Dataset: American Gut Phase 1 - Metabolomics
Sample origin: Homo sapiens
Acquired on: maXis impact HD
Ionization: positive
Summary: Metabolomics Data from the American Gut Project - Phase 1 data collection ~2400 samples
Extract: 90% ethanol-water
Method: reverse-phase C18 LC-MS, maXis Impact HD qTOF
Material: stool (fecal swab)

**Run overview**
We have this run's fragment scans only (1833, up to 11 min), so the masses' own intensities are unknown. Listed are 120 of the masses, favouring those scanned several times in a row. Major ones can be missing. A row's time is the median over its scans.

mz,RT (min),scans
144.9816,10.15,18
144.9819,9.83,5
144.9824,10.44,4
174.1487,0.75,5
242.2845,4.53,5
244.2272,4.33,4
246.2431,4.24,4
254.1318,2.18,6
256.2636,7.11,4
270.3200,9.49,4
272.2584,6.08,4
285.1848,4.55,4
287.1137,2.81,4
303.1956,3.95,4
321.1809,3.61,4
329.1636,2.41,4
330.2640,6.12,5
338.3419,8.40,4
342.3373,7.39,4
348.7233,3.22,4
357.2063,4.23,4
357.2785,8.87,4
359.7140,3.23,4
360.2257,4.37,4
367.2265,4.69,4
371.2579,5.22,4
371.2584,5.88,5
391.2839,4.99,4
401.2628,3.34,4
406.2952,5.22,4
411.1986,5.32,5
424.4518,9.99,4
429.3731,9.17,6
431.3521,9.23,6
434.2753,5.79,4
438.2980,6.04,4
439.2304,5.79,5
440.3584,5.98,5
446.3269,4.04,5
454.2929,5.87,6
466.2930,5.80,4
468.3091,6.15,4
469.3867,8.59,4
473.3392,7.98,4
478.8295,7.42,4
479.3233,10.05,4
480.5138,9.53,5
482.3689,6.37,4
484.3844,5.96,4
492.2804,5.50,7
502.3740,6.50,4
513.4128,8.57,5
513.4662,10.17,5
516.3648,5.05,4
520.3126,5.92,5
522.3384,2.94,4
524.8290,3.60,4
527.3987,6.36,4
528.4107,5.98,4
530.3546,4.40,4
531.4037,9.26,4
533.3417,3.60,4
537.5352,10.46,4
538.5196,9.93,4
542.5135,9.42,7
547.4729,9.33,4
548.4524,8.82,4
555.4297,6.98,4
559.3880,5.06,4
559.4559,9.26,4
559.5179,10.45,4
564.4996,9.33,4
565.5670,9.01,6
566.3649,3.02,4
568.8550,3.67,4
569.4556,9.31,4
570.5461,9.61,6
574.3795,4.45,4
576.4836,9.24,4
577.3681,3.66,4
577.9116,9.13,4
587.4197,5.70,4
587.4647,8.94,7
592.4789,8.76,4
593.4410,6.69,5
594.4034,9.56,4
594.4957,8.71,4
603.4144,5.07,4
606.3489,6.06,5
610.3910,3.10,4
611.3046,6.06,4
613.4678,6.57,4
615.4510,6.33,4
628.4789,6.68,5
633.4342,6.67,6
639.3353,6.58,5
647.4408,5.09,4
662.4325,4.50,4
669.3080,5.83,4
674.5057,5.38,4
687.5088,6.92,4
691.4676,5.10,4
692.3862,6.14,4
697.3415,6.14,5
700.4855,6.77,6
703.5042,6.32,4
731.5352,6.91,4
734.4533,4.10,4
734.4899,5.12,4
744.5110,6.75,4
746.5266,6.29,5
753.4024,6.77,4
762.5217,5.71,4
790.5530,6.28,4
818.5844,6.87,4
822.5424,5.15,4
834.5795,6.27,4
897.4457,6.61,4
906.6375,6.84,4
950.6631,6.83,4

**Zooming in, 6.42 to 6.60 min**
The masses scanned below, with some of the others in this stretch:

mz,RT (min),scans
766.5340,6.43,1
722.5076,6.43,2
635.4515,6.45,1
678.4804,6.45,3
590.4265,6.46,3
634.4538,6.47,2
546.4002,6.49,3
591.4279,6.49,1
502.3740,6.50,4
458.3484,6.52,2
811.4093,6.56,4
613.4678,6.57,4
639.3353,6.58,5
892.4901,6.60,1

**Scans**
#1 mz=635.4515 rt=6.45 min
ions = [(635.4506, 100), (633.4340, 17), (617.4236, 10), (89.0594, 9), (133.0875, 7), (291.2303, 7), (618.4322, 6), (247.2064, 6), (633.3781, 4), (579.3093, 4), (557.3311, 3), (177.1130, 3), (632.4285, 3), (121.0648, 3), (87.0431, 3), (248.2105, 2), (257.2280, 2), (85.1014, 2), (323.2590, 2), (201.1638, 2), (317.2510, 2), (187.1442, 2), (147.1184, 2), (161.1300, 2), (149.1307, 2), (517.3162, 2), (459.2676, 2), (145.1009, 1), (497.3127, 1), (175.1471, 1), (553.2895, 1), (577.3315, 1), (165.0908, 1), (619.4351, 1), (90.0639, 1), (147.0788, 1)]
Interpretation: The ion is C33H64NO10+. What was isolated is the M+1 isotope of that ion.

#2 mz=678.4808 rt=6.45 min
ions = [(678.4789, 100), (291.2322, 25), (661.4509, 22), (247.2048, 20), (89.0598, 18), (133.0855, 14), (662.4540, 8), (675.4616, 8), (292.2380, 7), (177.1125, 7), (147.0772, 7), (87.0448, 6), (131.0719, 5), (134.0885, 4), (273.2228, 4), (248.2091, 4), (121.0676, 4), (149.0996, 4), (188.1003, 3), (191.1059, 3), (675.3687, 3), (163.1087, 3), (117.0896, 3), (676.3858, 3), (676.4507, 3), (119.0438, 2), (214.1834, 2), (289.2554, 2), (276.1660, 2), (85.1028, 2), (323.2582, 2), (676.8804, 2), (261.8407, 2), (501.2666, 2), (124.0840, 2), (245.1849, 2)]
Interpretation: C35H68NO11+; most likely C35H64O11 as [M+NH4]+. No structure assigned. This scan alone may not settle the call.
Chance of each structure for C35H64O11 [M+NH4]+:
CCCCCCCCCc1ccc(OCCOCCOCCOCCOCCOCCOCCOCCOCCOCCO)cc1 0.35
CC(C)CCCCCCc1ccc(OCCOCCOCCOCCOCCOCCOCCOCCOCCOCCO)cc1 0.05
CCCCCCCCCc1ccccc1OCCOCCOCCOCCOCCOCCOCCOCCOCCOCCO 0.05
other 0.55
Fragment ions:
m/z 87.0448 C4H7O2+
m/z 89.0598 C4H9O2+
m/z 177.1125 C8H17O4+
m/z 191.1059 C12H15O2+
m/z 247.2048 C17H27O+
m/z 291.2322 C19H31O2+
m/z 323.2582 C20H35O3+
m/z 661.4509 C35H65O11+
m/z 678.4789 C35H68NO11+ (precursor)

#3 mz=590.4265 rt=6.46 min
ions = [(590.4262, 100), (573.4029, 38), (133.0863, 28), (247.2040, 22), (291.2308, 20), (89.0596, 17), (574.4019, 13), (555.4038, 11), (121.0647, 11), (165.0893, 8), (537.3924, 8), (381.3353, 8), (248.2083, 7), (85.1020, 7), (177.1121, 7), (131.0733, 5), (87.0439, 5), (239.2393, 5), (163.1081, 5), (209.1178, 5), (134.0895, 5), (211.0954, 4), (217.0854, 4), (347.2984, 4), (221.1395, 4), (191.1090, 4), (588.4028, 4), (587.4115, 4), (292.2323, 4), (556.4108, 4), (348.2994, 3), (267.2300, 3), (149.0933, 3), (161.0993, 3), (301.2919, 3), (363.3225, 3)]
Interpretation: The ion is C31H60NO9+. Likely class: Phenol ethers.
Fragment ions:
m/z 87.0439 C4H7O2+
m/z 121.0647 C8H9O+
m/z 209.1178 C12H17O3+
m/z 211.0954 C11H15O4+
m/z 217.0854 C13H13O3+
m/z 247.2040 C17H27O+
m/z 267.2300 C17H31O2+
m/z 291.2308 C19H31O2+
m/z 381.3353 C24H45O3+
m/z 590.4262 C31H60NO9+ (precursor)

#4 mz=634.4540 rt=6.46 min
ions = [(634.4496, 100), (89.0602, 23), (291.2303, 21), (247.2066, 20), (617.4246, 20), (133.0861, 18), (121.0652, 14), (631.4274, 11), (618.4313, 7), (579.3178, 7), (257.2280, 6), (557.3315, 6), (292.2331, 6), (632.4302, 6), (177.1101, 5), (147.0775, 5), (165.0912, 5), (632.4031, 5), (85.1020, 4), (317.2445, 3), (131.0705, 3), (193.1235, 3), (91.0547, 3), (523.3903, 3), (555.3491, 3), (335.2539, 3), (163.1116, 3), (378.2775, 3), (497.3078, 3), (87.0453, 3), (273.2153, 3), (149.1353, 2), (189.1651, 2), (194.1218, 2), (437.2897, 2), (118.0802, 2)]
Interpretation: Tentatively Nonoxynol-9, CCCCCCCCCc1ccc(OCCOCCOCCOCCOCCOCCOCCOCCOCCO)cc1 (C33H60O10, [M+NH4]+).
Chance of each structure for C33H60O10 [M+NH4]+:
Nonoxynol-9, CCCCCCCCCc1ccc(OCCOCCOCCOCCOCCOCCOCCOCCOCCO)cc1 0.66
CCC(C)CC(C)(CC)c1ccc(OCCOCCOCCOCCOCCOCCOCCOCCOCCO)cc1 0.05
CCC(C)CCC(CC)c1ccc(OCCOCCOCCOCCOCCOCCOCCOCCOCCO)cc1 0.05
CCCCCCC(C)(C)c1ccc(OCCOCCOCCOCCOCCOCCOCCOCCOCCO)cc1 0.03
other 0.21
Fragment ions:
m/z 89.0602 C4H9O2+
m/z 91.0547 C7H7+
m/z 121.0652 C8H9O+
m/z 131.0705 C6H11O3+
m/z 163.1116 C11H15O+
m/z 165.0912 C10H13O2+
m/z 247.2066 C17H27O+
m/z 291.2303 C19H31O2+
m/z 617.4246 C33H61O10+
m/z 634.4496 C33H64NO10+ (precursor)

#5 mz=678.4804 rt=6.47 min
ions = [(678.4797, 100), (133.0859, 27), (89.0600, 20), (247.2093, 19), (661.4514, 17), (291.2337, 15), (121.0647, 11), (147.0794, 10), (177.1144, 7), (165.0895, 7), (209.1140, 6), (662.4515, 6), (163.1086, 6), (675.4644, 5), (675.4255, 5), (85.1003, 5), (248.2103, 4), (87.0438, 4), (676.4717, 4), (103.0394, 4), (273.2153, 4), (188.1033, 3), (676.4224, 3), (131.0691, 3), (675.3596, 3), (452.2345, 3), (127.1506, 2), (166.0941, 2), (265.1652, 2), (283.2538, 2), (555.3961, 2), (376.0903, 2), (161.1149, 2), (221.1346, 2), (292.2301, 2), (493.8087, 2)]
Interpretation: Tentative composition C35H68NO11+.
Fragment ions:
m/z 85.1003 C6H13+
m/z 87.0438 C4H7O2+
m/z 89.0600 C4H9O2+
m/z 103.0394 C4H7O3+
m/z 121.0647 C8H9O+
m/z 131.0691 C6H11O3+
m/z 147.0794 C10H11O+
m/z 177.1144 C11H15NO+•
m/z 265.1652 C12H25O6+
m/z 661.4514 C35H65O11+
m/z 678.4797 C35H68NO11+ (precursor)

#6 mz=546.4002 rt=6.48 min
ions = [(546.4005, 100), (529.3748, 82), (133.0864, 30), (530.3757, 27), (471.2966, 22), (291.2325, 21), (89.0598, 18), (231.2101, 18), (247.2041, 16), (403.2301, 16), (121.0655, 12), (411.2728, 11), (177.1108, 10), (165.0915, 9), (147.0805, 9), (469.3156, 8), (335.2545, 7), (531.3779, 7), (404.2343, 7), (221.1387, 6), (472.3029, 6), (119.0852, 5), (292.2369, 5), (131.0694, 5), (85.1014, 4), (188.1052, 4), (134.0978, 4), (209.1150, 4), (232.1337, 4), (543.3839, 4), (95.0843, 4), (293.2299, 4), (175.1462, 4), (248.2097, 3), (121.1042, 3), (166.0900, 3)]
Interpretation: C29H56NO8+; most likely C29H52O8 as [M+NH4]+. No structure assigned.
Chance of each structure for C29H52O8 [M+NH4]+:
CCCCCCC(C)(C)c1ccc(OCCOCCOCCOCCOCCOCCOCCO)cc1 0.21
CCCCCCCCCc1ccc(OCCOCCOCCOCCOCCOCCOCCO)cc1 0.12
other 0.67
Fragment ions:
m/z 85.1014 C6H13+
m/z 119.0852 C9H11+
m/z 121.0655 C8H9O+
m/z 131.0694 C6H11O3+
m/z 147.0805 C10H11O+
m/z 165.0915 C10H13O2+
m/z 231.2101 C17H27+
m/z 232.1337 C14H18NO2+
m/z 247.2041 C17H27O+
m/z 291.2325 C19H31O2+
m/z 293.2299 C15H33O5+
m/z 403.2301 C20H35O8+
m/z 469.3156 C26H45O7+
m/z 529.3748 C29H53O8+
m/z 546.4005 C29H56NO8+ (precursor)

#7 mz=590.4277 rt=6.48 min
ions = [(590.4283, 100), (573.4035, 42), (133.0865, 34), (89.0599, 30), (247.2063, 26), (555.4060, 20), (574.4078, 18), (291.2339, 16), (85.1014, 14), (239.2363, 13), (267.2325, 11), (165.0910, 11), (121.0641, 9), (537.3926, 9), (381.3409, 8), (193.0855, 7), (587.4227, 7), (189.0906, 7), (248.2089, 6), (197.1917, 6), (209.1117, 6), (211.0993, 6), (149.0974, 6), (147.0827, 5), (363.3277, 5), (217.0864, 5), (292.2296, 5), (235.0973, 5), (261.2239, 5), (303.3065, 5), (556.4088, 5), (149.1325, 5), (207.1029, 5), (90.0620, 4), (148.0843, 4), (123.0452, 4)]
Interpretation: Tentative composition C31H60NO9+. Likely class: Phenol ethers.
Fragment ions:
m/z 85.1014 C6H13+
m/z 121.0641 C8H9O+
m/z 149.1325 C11H17+
m/z 165.0910 C10H13O2+
m/z 189.0906 C12H13O2+
m/z 193.0855 C11H13O3+
m/z 207.1029 C15H13N+•
m/z 211.0993 C14H13NO+•
m/z 217.0864 C13H13O3+
m/z 235.0973 C13H15O4+
m/z 239.2363 C16H31O+
m/z 247.2063 C17H27O+
m/z 267.2325 C17H31O2+
m/z 590.4283 C31H60NO9+ (precursor)

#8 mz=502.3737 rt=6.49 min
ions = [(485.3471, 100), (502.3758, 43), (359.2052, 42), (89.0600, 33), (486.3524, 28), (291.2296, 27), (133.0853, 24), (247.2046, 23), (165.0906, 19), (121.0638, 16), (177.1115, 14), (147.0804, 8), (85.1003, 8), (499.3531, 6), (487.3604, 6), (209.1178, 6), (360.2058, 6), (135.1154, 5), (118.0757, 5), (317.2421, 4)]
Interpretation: C27H52NO7+; most likely C27H48O7 as [M+NH4]+. No structure assigned. Likely class: Benzene and substituted derivatives.
Chance of each structure for C27H48O7 [M+NH4]+:
CCCCCCC(C)(C)c1ccc(OCCOCCOCCOCCOCCOCCO)cc1 0.13
CCCCCCCCCc1ccc(OCCOCCOCCOCCOCCOCCO)cc1 0.12
other 0.75
Fragment ions:
m/z 85.1003 C6H13+
m/z 121.0638 C8H9O+
m/z 147.0804 C10H11O+
m/z 165.0906 C10H13O2+
m/z 209.1178 C12H17O3+
m/z 247.2046 C17H27O+
m/z 359.2052 C18H31O7+
m/z 485.3471 C27H49O7+
m/z 502.3758 C27H52NO7+ (precursor)

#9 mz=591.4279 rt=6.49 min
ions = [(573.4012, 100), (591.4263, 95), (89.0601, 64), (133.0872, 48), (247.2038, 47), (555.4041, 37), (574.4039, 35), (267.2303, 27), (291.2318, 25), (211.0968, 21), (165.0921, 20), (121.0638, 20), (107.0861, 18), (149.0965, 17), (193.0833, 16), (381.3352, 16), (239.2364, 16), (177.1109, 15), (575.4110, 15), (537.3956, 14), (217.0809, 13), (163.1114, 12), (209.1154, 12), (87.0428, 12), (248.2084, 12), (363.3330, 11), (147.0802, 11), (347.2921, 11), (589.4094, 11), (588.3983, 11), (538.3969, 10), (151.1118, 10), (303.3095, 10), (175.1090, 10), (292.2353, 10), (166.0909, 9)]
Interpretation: Tentatively CCCCCCCCCc1ccc(OCCOCCOCCOCCOCCOCCOCCOCCO)cc1 (C31H56O9, [M+NH4]+). What was isolated is the M+1 isotope of that ion.

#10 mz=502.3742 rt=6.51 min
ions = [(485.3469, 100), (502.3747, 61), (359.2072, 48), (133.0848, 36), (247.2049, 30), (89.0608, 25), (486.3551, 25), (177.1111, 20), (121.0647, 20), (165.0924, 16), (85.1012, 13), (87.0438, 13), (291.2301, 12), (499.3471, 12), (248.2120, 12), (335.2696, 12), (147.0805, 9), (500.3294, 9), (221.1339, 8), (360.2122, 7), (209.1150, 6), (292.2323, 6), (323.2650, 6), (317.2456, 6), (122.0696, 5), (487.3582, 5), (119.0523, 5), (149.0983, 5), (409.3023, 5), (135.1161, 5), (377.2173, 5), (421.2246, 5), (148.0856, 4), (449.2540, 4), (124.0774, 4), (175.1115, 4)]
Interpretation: C27H52NO7+; most likely C27H48O7 as [M+NH4]+. No structure assigned.
Chance of each structure for C27H48O7 [M+NH4]+:
CCCCCCC(C)(C)c1ccc(OCCOCCOCCOCCOCCOCCO)cc1 0.13
CCCCCCCCCc1ccc(OCCOCCOCCOCCOCCOCCO)cc1 0.12
other 0.75
Fragment ions:
m/z 85.1012 C6H13+
m/z 87.0438 C4H7O2+
m/z 121.0647 C8H9O+
m/z 135.1161 C10H15+
m/z 147.0805 C10H11O+
m/z 175.1115 C12H15O+
m/z 247.2049 C17H27O+
m/z 248.2120 C17H28O+•
m/z 359.2072 C18H31O7+
m/z 485.3469 C27H49O7+
m/z 502.3747 C27H52NO7+ (precursor)

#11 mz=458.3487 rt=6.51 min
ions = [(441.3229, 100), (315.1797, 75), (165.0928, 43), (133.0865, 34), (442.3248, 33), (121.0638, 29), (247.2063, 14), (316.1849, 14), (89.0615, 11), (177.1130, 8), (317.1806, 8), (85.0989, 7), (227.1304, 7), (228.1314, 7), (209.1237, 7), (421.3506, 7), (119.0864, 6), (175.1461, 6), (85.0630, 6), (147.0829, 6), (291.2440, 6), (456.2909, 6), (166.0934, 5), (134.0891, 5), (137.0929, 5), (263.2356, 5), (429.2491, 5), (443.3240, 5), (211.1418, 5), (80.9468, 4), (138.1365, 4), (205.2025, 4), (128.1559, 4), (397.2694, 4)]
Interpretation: C25H48NO6+; most likely C25H44O6 as [M+NH4]+. No structure assigned. This scan alone may not settle the call.
Chance of each structure for C25H44O6 [M+NH4]+:
CCCCCCC(C)(C)c1ccc(OCCOCCOCCOCCOCCO)cc1 0.30
CCCCCCCCCc1ccc(OCCOCCOCCOCCOCCO)cc1 0.04
CCCCCC(C)(CC)c1ccc(OCCOCCOCCOCCOCCO)cc1 0.03
other 0.63
Fragment ions:
m/z 121.0638 C8H9O+
m/z 247.2063 C17H27O+
m/z 263.2356 C18H31O+
m/z 315.1797 C16H27O6+
m/z 441.3229 C25H45O6+

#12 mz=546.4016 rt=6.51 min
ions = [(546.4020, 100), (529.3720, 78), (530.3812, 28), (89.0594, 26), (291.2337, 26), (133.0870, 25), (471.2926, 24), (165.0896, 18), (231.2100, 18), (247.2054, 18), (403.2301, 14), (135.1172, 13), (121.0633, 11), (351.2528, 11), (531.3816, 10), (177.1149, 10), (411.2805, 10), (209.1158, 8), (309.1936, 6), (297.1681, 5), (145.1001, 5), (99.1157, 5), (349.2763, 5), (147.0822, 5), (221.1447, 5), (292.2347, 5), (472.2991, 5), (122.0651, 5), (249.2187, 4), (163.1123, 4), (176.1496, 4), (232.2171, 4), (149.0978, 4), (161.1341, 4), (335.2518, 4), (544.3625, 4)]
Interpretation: C29H56NO8+; most likely C29H52O8 as [M+NH4]+. No structure assigned.
Chance of each structure for C29H52O8 [M+NH4]+:
CCCCCCC(C)(C)c1ccc(OCCOCCOCCOCCOCCOCCOCCO)cc1 0.21
CCCCCCCCCc1ccc(OCCOCCOCCOCCOCCOCCOCCO)cc1 0.12
other 0.67
Fragment ions:
m/z 99.1157 C7H15+
m/z 135.1172 C10H15+
m/z 145.1001 C11H13+
m/z 163.1123 C11H15O+
m/z 165.0896 C10H13O2+
m/z 209.1158 C12H17O3+
m/z 231.2100 C17H27+
m/z 247.2054 C17H27O+
m/z 297.1681 C16H25O5+
m/z 403.2301 C20H35O8+
m/z 529.3720 C29H53O8+
m/z 546.4020 C29H56NO8+ (precursor)

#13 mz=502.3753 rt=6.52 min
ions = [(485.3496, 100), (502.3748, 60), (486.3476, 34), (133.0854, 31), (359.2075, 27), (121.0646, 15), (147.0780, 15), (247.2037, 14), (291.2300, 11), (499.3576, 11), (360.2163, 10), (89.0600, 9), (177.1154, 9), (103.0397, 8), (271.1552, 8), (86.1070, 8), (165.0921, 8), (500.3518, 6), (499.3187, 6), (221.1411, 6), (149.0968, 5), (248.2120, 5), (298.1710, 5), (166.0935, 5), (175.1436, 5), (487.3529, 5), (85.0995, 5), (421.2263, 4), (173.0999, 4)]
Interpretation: The ion is C27H52NO7+. This scan alone may not settle the call.

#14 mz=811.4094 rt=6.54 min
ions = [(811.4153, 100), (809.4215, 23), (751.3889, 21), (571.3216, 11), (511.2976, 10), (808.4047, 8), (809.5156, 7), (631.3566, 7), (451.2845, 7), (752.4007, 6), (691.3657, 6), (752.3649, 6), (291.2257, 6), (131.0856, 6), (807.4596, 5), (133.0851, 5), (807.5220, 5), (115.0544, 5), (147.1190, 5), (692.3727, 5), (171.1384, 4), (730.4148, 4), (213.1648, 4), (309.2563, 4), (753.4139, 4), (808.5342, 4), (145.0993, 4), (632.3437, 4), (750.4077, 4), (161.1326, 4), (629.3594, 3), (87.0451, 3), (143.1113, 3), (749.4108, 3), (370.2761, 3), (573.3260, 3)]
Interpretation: Losses from the precursor: C2H4O2 to 751.3889. By mass alone: 171.1384 C10H19O2+, 161.1326 C12H17+, 131.0856 C10H11+, 115.0544 C9H7+.

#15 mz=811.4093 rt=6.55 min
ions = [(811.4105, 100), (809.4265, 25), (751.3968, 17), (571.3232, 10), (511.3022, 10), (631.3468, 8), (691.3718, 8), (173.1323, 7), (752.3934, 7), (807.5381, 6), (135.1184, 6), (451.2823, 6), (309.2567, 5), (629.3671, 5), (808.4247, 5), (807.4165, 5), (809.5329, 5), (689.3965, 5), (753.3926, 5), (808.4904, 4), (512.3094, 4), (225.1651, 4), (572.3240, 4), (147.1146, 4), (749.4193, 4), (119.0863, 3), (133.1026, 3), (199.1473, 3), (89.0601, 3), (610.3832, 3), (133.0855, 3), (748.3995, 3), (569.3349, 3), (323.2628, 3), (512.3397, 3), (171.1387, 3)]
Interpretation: Tentative composition C39H64NaO16+. This scan alone may not settle the call.

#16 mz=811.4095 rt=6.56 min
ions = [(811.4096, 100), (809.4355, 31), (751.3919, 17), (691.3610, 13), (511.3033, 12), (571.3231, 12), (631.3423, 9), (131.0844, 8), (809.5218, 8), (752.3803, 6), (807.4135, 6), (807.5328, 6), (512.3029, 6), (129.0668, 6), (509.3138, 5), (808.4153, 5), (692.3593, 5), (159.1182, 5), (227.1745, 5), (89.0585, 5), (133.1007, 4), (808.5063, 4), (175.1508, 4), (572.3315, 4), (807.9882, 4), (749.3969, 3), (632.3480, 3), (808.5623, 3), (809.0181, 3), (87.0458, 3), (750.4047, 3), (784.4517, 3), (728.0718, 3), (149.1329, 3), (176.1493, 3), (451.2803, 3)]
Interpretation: Tentative composition C41H63O16+. This scan alone may not settle the call.

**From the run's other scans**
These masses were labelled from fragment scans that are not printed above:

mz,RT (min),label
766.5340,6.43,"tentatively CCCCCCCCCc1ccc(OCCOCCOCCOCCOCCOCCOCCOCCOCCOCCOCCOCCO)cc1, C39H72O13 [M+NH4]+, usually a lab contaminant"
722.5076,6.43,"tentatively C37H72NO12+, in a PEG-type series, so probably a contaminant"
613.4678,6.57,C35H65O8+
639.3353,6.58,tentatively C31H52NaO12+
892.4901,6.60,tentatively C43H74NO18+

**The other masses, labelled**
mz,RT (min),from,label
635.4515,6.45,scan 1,perhaps an isotope peak of C33H64NO10+
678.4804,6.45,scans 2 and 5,"probably C35H64O11 [M+NH4]+, in a PEG-type series, so probably a contaminant"
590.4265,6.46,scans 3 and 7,"C31H60NO9+, in a PEG-type series, so probably a contaminant"
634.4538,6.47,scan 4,"tentatively Nonoxynol-9, C33H60O10 [M+NH4]+, usually a lab contaminant"
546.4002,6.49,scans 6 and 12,"probably C29H52O8 [M+NH4]+, in a PEG-type series, so probably a contaminant"
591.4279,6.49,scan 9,perhaps an isotope peak of C31H60NO9+
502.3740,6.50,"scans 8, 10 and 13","probably C27H48O7 [M+NH4]+, in a PEG-type series, so probably a contaminant"
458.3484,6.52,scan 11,"probably C25H44O6 [M+NH4]+, in a PEG-type series, so probably a contaminant"
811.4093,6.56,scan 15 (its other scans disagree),tentatively C39H64NaO16+